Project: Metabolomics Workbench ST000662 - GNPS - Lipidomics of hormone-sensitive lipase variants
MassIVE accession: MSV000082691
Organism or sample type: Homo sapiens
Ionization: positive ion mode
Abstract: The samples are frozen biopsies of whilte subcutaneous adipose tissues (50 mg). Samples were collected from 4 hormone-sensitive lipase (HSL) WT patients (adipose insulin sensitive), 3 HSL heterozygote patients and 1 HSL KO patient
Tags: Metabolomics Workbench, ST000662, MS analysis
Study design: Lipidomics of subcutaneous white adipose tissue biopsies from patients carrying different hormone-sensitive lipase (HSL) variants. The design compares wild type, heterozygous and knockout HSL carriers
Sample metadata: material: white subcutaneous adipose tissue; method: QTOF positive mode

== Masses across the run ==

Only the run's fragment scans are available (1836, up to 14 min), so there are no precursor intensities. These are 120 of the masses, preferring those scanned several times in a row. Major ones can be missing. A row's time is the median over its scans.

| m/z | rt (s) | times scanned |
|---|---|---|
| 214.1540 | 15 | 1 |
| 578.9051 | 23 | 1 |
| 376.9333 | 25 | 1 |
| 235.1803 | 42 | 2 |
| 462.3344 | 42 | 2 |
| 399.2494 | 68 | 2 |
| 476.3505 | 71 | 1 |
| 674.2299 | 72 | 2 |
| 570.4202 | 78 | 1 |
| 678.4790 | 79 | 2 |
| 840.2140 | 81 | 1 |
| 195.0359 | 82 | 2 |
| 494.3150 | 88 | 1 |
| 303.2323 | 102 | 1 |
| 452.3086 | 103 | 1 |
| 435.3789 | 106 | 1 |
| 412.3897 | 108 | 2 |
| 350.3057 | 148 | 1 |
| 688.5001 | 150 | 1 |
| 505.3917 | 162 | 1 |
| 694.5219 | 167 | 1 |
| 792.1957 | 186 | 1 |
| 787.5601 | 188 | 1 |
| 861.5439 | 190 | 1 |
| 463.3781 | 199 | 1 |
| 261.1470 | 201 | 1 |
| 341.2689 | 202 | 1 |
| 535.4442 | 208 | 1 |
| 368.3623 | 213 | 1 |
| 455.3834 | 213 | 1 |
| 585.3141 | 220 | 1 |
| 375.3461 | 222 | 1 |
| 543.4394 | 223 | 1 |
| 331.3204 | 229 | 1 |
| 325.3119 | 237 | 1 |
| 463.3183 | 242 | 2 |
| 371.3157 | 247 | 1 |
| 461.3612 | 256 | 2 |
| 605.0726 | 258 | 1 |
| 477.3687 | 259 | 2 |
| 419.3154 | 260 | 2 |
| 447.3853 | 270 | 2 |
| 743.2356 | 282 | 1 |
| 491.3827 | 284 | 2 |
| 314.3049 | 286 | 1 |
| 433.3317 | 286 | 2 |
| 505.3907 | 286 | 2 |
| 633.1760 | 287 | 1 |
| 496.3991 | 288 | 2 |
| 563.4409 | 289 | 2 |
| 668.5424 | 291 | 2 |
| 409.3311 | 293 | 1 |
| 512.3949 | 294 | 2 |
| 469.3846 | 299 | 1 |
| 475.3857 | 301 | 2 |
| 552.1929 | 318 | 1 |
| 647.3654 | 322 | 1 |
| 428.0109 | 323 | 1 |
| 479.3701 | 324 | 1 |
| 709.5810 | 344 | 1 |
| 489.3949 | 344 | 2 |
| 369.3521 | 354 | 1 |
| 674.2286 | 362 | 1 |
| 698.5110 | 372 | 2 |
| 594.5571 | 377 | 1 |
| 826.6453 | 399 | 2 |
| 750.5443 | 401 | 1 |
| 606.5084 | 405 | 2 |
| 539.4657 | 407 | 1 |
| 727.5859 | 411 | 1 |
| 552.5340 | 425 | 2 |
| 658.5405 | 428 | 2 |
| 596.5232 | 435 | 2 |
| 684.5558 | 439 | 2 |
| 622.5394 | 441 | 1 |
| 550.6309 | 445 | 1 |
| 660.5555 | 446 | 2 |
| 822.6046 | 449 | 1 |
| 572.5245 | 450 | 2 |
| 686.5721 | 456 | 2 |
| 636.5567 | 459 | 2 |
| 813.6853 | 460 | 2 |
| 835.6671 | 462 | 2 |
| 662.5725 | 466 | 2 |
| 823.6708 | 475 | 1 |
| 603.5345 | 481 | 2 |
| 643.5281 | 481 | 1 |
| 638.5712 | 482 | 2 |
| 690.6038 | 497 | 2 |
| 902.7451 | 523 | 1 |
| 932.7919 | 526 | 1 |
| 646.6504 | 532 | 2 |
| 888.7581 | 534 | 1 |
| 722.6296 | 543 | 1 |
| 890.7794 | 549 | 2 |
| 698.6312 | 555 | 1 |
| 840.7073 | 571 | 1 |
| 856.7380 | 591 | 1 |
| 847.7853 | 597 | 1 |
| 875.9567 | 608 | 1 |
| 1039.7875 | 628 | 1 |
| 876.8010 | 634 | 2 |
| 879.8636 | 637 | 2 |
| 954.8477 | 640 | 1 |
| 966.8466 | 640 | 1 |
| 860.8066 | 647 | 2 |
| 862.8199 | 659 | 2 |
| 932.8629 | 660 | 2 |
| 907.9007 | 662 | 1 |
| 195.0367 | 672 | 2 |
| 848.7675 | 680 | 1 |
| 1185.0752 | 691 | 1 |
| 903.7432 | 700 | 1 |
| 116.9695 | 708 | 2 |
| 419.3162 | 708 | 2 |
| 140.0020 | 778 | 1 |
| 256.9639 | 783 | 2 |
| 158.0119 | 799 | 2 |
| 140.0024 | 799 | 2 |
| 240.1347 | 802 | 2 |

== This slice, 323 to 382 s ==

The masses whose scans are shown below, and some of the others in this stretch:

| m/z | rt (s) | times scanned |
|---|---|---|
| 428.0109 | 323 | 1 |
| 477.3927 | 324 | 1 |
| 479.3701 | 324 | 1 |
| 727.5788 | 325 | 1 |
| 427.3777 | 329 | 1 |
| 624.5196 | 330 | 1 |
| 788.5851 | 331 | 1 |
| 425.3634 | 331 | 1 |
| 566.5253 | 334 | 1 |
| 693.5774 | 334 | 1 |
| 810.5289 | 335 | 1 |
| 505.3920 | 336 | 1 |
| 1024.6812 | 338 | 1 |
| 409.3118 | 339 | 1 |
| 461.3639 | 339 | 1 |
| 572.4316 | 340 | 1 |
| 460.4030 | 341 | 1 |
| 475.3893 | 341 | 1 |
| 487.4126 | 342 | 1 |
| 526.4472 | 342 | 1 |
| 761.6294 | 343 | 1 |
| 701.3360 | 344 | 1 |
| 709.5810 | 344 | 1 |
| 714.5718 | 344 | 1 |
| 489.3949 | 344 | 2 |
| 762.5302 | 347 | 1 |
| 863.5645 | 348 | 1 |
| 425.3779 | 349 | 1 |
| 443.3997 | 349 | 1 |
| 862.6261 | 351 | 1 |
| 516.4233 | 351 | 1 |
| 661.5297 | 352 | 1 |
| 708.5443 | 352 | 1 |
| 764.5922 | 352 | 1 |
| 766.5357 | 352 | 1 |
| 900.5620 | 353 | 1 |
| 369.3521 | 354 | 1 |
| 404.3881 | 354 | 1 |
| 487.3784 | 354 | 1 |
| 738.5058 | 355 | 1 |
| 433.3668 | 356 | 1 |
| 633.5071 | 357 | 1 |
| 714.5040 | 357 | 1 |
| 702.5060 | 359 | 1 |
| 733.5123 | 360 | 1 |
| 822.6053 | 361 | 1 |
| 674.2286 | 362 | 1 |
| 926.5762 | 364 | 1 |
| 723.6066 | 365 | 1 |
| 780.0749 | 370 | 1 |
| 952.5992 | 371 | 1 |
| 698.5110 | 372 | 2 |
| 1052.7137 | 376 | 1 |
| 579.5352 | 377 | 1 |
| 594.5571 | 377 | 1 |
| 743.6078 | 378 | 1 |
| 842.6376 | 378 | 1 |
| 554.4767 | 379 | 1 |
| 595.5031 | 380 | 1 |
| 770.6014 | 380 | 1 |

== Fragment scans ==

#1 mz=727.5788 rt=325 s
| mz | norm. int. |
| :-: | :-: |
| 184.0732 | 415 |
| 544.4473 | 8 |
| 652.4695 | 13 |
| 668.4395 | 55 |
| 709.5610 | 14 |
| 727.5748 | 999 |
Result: sphingomyelin; SM 36:3;O2; C41H79N2O6P; [M+H]+.
Peak formulas, by exact mass:
727.5748 precursor
184.0732 C5H15NO4P+

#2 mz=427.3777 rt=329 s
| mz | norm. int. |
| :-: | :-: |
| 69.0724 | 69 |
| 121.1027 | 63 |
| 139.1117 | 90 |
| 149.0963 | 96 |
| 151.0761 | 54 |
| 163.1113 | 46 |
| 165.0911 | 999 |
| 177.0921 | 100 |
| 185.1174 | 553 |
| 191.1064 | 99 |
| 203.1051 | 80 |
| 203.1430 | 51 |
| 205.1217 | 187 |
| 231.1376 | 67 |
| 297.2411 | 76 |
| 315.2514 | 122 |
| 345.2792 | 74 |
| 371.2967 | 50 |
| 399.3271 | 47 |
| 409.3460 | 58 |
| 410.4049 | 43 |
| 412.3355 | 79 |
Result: C26H51O4+; most likely C26H50O4 as [M+H]+. No structure assigned. This scan alone may not settle the call. (p = 0.92).
Ranked candidates for C26H50O4 [M+H]+:
bis (2ethylhexyl) sebacate, CCCCC(CC)COC(=O)CCCCCCCCC(=O)OCC(CC)CCCC (6%)
Dioctyl sebacate, CCCCCCCCOC(=O)CCCCCCCCC(=O)OCCCCCCCC (5%)
not listed (89%)
Peak formulas, by exact mass:
203.1430 C14H19O+
185.1174 C10H17O3+
165.0911 C10H13O2+
163.1113 C11H15O+
151.0761 C9H11O2+
149.0963 C10H13O+
139.1117 C9H15O+

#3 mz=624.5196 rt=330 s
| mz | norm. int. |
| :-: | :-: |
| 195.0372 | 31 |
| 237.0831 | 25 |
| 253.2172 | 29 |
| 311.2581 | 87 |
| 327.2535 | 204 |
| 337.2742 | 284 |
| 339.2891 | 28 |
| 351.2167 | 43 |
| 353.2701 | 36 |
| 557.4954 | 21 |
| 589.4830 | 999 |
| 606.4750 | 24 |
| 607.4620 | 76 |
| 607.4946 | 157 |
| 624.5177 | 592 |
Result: C37H70NO6+ fits the precursor's mass; [M+NH4]+ of C37H66O6. Structure not assigned.
Peak formulas, by exact mass:
624.5177 precursor
607.4946 C37H67O6+
589.4830 C37H65O5+
337.2742 C21H37O3+
327.2535 C19H35O4+
311.2581 C19H35O3+

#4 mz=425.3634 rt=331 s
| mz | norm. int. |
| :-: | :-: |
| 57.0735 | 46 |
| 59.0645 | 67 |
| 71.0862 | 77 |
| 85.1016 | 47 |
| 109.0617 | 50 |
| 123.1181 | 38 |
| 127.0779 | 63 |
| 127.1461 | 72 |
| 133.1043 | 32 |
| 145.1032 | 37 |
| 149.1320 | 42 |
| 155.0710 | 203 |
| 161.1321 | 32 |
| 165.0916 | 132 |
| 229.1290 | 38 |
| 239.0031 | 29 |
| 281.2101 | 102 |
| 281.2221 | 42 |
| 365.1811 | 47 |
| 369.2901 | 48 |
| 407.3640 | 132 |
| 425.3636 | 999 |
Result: Tentatively DINCH, CC(C)CCCCCCOC(=O)C1CCCCC1C(=O)OCCCCCCC(C)C (C26H48O4, [M+H]+).

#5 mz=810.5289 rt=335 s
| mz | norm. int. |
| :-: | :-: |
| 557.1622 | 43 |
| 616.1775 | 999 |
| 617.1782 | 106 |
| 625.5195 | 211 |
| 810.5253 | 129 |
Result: Tentative composition C44H77NO10P+.

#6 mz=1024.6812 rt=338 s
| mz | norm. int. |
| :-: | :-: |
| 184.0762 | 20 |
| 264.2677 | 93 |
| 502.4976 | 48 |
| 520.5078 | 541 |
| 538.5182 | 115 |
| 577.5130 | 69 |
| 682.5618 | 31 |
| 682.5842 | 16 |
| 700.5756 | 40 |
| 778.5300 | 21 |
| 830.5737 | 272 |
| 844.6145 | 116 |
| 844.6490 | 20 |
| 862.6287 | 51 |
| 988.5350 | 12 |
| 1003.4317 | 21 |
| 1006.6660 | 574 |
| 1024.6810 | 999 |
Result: C52H98NO18+; most likely C52H97NO18 as [M+H]+. No structure assigned. (p = 0.96).
Ranked candidates for C52H97NO18 [M+H]+:
CCCCCCCCCCCCCC=CC(O)C(COC1OC(CO)C(OC2OC(CO)C(OC3OC(CO)C(O)C(O)C3O)C(O)C2O)C(O)C1O)NC(=O)CCCCCCCCCCCCCCC (11%)
CCCCCCCCCCCCCCCCCCCCCCCCCCCC=CC(O)C(COC1OC(CO)C(OC2OC(CO)C(OC3OC(CO)C(O)C(O)C3O)C(O)C2O)C(O)C1O)NC(C)=O (7%)
iGb3Cer d18:0/16:1, CCCCCCC=CCCCCCCCC(=O)NC(COC1OC(CO)C(OC2OC(CO)C(O)C(OC3OC(CO)C(O)C(O)C3O)C2O)C(O)C1O)C(O)CCCCCCCCCCCCCCC (4%)
CCCCCCCCCCCCCC=CC(O)C(COC1OC(COC2OC(COC3OC(CO)C(O)C(O)C3O)C(O)C(O)C2O)C(O)C(O)C1O)NC(=O)CCCCCCCCCCCCCCC (4%)
not listed (74%)
Peak formulas, by exact mass:
1024.6810 precursor
1006.6660 C52H96NO17+
862.6287 C46H88NO13+
844.6145 C46H86NO12+
830.5737 C45H82O13+•
700.5756 C40H78NO8+
682.5618 C40H76NO7+
502.4976 C34H64NO+
264.2677 C18H34N+

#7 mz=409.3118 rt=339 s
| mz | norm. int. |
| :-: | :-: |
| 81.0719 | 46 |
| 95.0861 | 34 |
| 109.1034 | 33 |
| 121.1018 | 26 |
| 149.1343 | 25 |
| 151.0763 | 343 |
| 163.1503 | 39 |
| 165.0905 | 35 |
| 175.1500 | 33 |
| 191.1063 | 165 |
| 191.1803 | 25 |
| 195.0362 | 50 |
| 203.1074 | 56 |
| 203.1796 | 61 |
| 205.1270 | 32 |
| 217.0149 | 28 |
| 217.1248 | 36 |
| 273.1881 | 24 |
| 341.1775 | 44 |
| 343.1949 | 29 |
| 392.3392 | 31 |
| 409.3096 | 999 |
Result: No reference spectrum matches. Tentative formulas, best first: C28H41O2+ 0.31. By mass alone: 151.0763 C9H11O2+, 121.1018 C9H13+, 95.0861 C7H11+.

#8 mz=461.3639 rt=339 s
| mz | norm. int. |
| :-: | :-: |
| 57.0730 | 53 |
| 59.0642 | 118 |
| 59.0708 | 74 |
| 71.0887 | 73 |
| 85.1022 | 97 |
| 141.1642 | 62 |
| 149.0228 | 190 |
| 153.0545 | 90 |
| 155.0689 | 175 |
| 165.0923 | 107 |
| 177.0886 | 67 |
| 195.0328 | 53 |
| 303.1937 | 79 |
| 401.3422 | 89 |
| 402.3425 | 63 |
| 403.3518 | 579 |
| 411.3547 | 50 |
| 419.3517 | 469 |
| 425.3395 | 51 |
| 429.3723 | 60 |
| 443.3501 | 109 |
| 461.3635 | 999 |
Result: Composition C29H49O4+; not identified further. This scan alone may not settle the call.

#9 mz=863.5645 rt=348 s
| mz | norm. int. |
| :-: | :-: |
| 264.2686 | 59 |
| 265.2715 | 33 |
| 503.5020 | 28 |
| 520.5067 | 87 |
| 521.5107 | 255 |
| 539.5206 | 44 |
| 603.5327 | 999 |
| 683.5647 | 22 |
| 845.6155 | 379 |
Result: A weak lead: PI 36:2, C45H83O13P, [M+H]+. (p = 0.58).
Peak formulas, by exact mass:
603.5327 C39H71O4+
539.5206 C38H67O+
521.5107 C38H65+

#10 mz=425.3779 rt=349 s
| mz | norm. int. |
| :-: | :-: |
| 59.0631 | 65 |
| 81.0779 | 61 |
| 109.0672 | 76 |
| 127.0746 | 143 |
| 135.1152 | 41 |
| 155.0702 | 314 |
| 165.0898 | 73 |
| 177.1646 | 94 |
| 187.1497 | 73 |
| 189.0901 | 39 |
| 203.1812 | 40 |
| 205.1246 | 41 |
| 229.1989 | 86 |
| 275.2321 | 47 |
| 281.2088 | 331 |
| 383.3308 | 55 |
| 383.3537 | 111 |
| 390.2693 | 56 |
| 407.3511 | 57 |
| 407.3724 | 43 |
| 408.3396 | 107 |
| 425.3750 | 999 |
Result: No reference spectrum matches. No formula scored well. Mass differences fit C3H6 to 383.3308.

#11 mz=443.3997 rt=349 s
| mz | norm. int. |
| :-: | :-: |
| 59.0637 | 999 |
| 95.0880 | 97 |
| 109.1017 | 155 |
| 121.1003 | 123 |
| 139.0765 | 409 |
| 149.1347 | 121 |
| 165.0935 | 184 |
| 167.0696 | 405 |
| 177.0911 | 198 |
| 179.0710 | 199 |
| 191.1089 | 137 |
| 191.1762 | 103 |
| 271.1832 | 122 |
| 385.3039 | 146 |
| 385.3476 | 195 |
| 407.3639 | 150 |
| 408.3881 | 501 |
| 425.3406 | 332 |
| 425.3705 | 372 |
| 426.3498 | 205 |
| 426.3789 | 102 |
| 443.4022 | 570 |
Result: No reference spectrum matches. No formula scored well. By mass alone: 139.0765 C8H11O2+, 109.1017 C8H13+.

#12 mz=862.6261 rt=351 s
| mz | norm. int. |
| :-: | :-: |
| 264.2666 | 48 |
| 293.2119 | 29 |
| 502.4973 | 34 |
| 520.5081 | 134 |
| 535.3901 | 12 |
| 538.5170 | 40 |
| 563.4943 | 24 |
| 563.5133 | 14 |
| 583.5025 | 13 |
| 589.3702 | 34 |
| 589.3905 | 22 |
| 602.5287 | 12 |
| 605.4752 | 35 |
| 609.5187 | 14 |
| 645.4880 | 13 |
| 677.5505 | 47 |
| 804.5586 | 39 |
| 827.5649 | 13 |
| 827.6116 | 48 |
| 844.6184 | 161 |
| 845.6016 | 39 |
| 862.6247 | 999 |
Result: C46H88NO13+; most likely C46H87NO13 as [M+H]+. No structure assigned. (p = 0.93).
Peak formulas, by exact mass:
862.6247 precursor
845.6016 C46H85O13+
844.6184 C46H86NO12+
827.6116 C46H85NO11+•
804.5586 C43H80O13+•
563.4943 C35H65NO4+•
520.5081 C34H66NO2+
502.4973 C34H64NO+
293.2119 C18H29O3+

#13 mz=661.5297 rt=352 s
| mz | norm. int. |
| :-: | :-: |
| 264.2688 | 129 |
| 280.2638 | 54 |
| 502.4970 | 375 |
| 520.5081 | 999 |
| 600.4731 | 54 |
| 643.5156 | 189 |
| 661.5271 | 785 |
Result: Probably PE-Cer 34:1;O2, C36H73N2O6P, as [M+H]+. (p = 0.73).
Peak formulas, by exact mass:
661.5271 precursor
643.5156 C36H72N2O5P+
520.5081 C34H66NO2+
502.4970 C34H64NO+
280.2638 C18H34NO+
264.2688 C18H34N+

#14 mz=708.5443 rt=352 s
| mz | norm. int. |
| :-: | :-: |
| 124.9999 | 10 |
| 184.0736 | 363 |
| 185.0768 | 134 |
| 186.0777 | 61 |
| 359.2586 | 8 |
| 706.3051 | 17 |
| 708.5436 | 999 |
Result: Probably PC 30:0, C38H76NO8P, as [M+H]+. What was isolated is the M+2 isotope of that ion. (p = 0.85)

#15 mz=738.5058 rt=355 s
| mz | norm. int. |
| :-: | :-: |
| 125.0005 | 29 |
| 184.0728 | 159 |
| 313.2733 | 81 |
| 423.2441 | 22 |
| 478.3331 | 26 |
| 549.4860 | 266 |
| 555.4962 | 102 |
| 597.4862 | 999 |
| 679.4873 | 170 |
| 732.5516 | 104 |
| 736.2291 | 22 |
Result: Composition C41H73NO8P+; not identified further.

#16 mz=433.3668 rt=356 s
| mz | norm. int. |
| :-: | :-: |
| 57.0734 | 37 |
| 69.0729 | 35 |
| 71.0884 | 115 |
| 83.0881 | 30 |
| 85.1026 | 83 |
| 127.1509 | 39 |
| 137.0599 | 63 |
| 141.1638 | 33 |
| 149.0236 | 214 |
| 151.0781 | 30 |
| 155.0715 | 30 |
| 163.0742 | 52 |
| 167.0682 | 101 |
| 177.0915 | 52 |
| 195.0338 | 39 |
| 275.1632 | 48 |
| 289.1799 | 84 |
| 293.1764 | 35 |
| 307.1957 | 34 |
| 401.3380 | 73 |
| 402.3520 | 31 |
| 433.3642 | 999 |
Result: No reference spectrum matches. No formula scored well. By mass alone: 155.0715 C8H11O3+, 141.1638 C10H21+.

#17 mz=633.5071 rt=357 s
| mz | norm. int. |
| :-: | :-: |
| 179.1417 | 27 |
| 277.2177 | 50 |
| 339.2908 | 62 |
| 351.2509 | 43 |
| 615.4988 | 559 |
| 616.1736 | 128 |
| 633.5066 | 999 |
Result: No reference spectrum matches. Tentative formulas, best first: C37H70NaO6+ 0.35. Mass differences fit H2O to 615.4988.

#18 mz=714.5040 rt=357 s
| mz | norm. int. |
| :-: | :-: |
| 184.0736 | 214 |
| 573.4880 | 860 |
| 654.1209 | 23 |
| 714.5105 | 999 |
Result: Tentative composition C39H73NO8P+. (p = 0.81).
Peak formulas, by exact mass:
714.5105 precursor
573.4880 C37H65O4+
184.0736 C5H15NO4P+

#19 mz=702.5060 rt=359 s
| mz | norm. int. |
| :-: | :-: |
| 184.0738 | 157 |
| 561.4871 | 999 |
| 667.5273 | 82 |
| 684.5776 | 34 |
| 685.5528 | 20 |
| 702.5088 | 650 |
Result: Composition C38H73NO8P+; not identified further. This scan alone may not settle the call. (p = 0.96).
Peak formulas, by exact mass:
702.5088 precursor
561.4871 C36H65O4+
184.0738 C5H15NO4P+

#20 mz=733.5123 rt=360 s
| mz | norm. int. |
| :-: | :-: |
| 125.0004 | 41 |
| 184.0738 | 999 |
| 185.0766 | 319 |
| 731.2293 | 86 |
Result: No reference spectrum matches. Tentative formulas, best first: C38H74N2O9P+ 0.13.

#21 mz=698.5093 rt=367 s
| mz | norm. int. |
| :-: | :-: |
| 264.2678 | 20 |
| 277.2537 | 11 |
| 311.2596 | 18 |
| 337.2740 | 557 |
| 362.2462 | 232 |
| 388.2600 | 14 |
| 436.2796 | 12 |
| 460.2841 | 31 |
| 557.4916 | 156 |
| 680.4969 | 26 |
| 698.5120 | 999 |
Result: A weak lead: PE O-34:4, C39H72NO7P, [M+H]+. (p = 0.59).
Peak formulas, by exact mass:
698.5120 precursor
557.4916 C37H65O3+
460.2841 C23H43NO6P+
362.2462 C18H37NO4P+
337.2740 C21H37O3+

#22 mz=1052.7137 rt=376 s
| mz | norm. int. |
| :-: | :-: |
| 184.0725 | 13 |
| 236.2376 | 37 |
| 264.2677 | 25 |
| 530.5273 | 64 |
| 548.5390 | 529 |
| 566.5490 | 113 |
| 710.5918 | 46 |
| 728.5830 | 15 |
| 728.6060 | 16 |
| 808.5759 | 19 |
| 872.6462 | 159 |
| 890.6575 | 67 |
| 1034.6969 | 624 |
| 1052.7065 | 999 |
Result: C54H102NO18+; most likely C54H101NO18 as [M+H]+. No structure assigned. (p = 0.93). Likely class: Sphingolipids.
Ranked candidates for C54H101NO18 [M+H]+:
CCCCCCCCCCCCCC=CC(O)C(COC1OC(CO)C(OC2OC(CO)C(OC3OC(CO)C(O)C(O)C3O)C(O)C2O)C(O)C1O)NC(=O)CCCCCCCCCCCCCCCCC (9%)
iGb3Cer d18:1/18:0, CCCCCCCCCCCCCC=CC(O)C(COC1OC(CO)C(OC2OC(CO)C(O)C(OC3OC(CO)C(O)C(O)C3O)C2O)C(O)C1O)NC(=O)CCCCCCCCCCCCCCCCC (6%)
not listed (85%)
Peak formulas, by exact mass:
1052.7065 precursor
1034.6969 C54H100NO17+
890.6575 C48H92NO13+
872.6462 C48H90NO12+
710.5918 C42H80NO7+
236.2376 C16H30N+

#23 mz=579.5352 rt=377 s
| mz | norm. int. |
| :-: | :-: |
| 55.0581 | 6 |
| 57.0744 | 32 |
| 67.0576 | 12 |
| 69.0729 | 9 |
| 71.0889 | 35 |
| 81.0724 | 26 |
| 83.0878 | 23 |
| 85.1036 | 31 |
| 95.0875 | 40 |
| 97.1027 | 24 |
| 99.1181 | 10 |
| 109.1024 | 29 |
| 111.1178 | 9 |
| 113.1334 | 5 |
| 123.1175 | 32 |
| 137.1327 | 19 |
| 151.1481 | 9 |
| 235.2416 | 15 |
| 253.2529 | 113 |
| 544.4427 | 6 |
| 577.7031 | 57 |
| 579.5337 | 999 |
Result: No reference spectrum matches. No formula scored well. By mass alone: 151.1481 C11H19+, 137.1327 C10H17+, 123.1175 C9H15+, 111.1178 C8H15+.

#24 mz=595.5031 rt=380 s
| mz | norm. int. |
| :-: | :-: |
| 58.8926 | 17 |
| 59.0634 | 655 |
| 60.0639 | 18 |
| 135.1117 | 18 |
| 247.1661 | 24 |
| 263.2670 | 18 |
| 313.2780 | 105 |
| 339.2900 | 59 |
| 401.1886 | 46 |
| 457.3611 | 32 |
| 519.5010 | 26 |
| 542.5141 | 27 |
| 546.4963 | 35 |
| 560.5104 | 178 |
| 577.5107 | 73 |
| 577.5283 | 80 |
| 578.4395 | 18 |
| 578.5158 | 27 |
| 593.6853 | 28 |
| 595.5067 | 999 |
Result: Composition C35H67N2O5+; not identified further. This ion alone may not settle the call.

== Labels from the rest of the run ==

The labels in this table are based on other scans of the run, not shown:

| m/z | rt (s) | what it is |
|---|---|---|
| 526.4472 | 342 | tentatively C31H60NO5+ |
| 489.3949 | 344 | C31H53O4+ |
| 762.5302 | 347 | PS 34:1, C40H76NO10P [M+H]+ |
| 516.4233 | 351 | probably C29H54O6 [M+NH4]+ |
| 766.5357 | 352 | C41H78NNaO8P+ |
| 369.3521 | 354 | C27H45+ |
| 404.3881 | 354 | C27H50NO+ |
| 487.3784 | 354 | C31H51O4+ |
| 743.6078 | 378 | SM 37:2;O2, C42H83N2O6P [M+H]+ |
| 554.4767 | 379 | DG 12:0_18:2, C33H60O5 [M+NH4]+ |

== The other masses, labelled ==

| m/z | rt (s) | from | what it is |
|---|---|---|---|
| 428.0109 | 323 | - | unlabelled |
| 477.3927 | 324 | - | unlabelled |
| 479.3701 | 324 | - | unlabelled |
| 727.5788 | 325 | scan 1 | SM 36:3;O2, C41H79N2O6P [M+H]+ |
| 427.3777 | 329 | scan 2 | probably C26H50O4 [M+H]+ |
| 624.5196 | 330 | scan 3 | probably C37H66O6 [M+NH4]+ |
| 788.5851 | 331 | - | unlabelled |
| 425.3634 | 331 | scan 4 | tentatively DINCH, C26H48O4 [M+H]+, usually a lab contaminant |
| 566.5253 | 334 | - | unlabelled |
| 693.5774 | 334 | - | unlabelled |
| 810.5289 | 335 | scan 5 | tentatively C44H77NO10P+ |
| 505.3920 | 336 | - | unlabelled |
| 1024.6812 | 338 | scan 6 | probably C52H97NO18 [M+H]+ |
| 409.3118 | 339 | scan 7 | unlabelled |
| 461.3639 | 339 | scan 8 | probably C29H49O4+ |
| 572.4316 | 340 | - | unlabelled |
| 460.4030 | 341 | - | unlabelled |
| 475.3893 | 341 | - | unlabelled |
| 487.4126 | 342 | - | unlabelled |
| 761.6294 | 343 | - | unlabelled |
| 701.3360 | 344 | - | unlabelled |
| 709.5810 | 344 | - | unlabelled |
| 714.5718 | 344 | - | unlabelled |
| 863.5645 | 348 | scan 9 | tentatively PI 36:2, C45H83O13P [M+H]+ |
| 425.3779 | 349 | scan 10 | unlabelled |
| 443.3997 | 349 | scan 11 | unlabelled |
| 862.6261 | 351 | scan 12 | probably C46H87NO13 [M+H]+ |
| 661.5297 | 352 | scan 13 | likely PE-Cer 34:1;O2, C36H73N2O6P [M+H]+ |
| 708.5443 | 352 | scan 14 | perhaps an isotope peak of C38H77NO8P+ |
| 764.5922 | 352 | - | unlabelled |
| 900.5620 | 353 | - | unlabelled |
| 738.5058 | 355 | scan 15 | probably C41H73NO8P+ |
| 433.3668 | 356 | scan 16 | unlabelled |
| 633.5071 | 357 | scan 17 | unlabelled |
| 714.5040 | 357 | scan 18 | tentatively C39H73NO8P+ |
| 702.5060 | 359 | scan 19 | probably C38H73NO8P+ |
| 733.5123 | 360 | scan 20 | unlabelled |
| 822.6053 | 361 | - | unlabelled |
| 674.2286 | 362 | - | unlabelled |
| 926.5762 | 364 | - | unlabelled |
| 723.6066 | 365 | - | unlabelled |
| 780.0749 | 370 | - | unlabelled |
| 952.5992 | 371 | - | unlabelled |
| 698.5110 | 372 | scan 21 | tentatively PE O-34:4, C39H72NO7P [M+H]+ |
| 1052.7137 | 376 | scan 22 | probably C54H101NO18 [M+H]+ |
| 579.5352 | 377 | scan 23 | unlabelled |
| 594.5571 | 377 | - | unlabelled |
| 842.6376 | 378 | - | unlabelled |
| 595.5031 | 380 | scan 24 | probably C35H67N2O5+ |
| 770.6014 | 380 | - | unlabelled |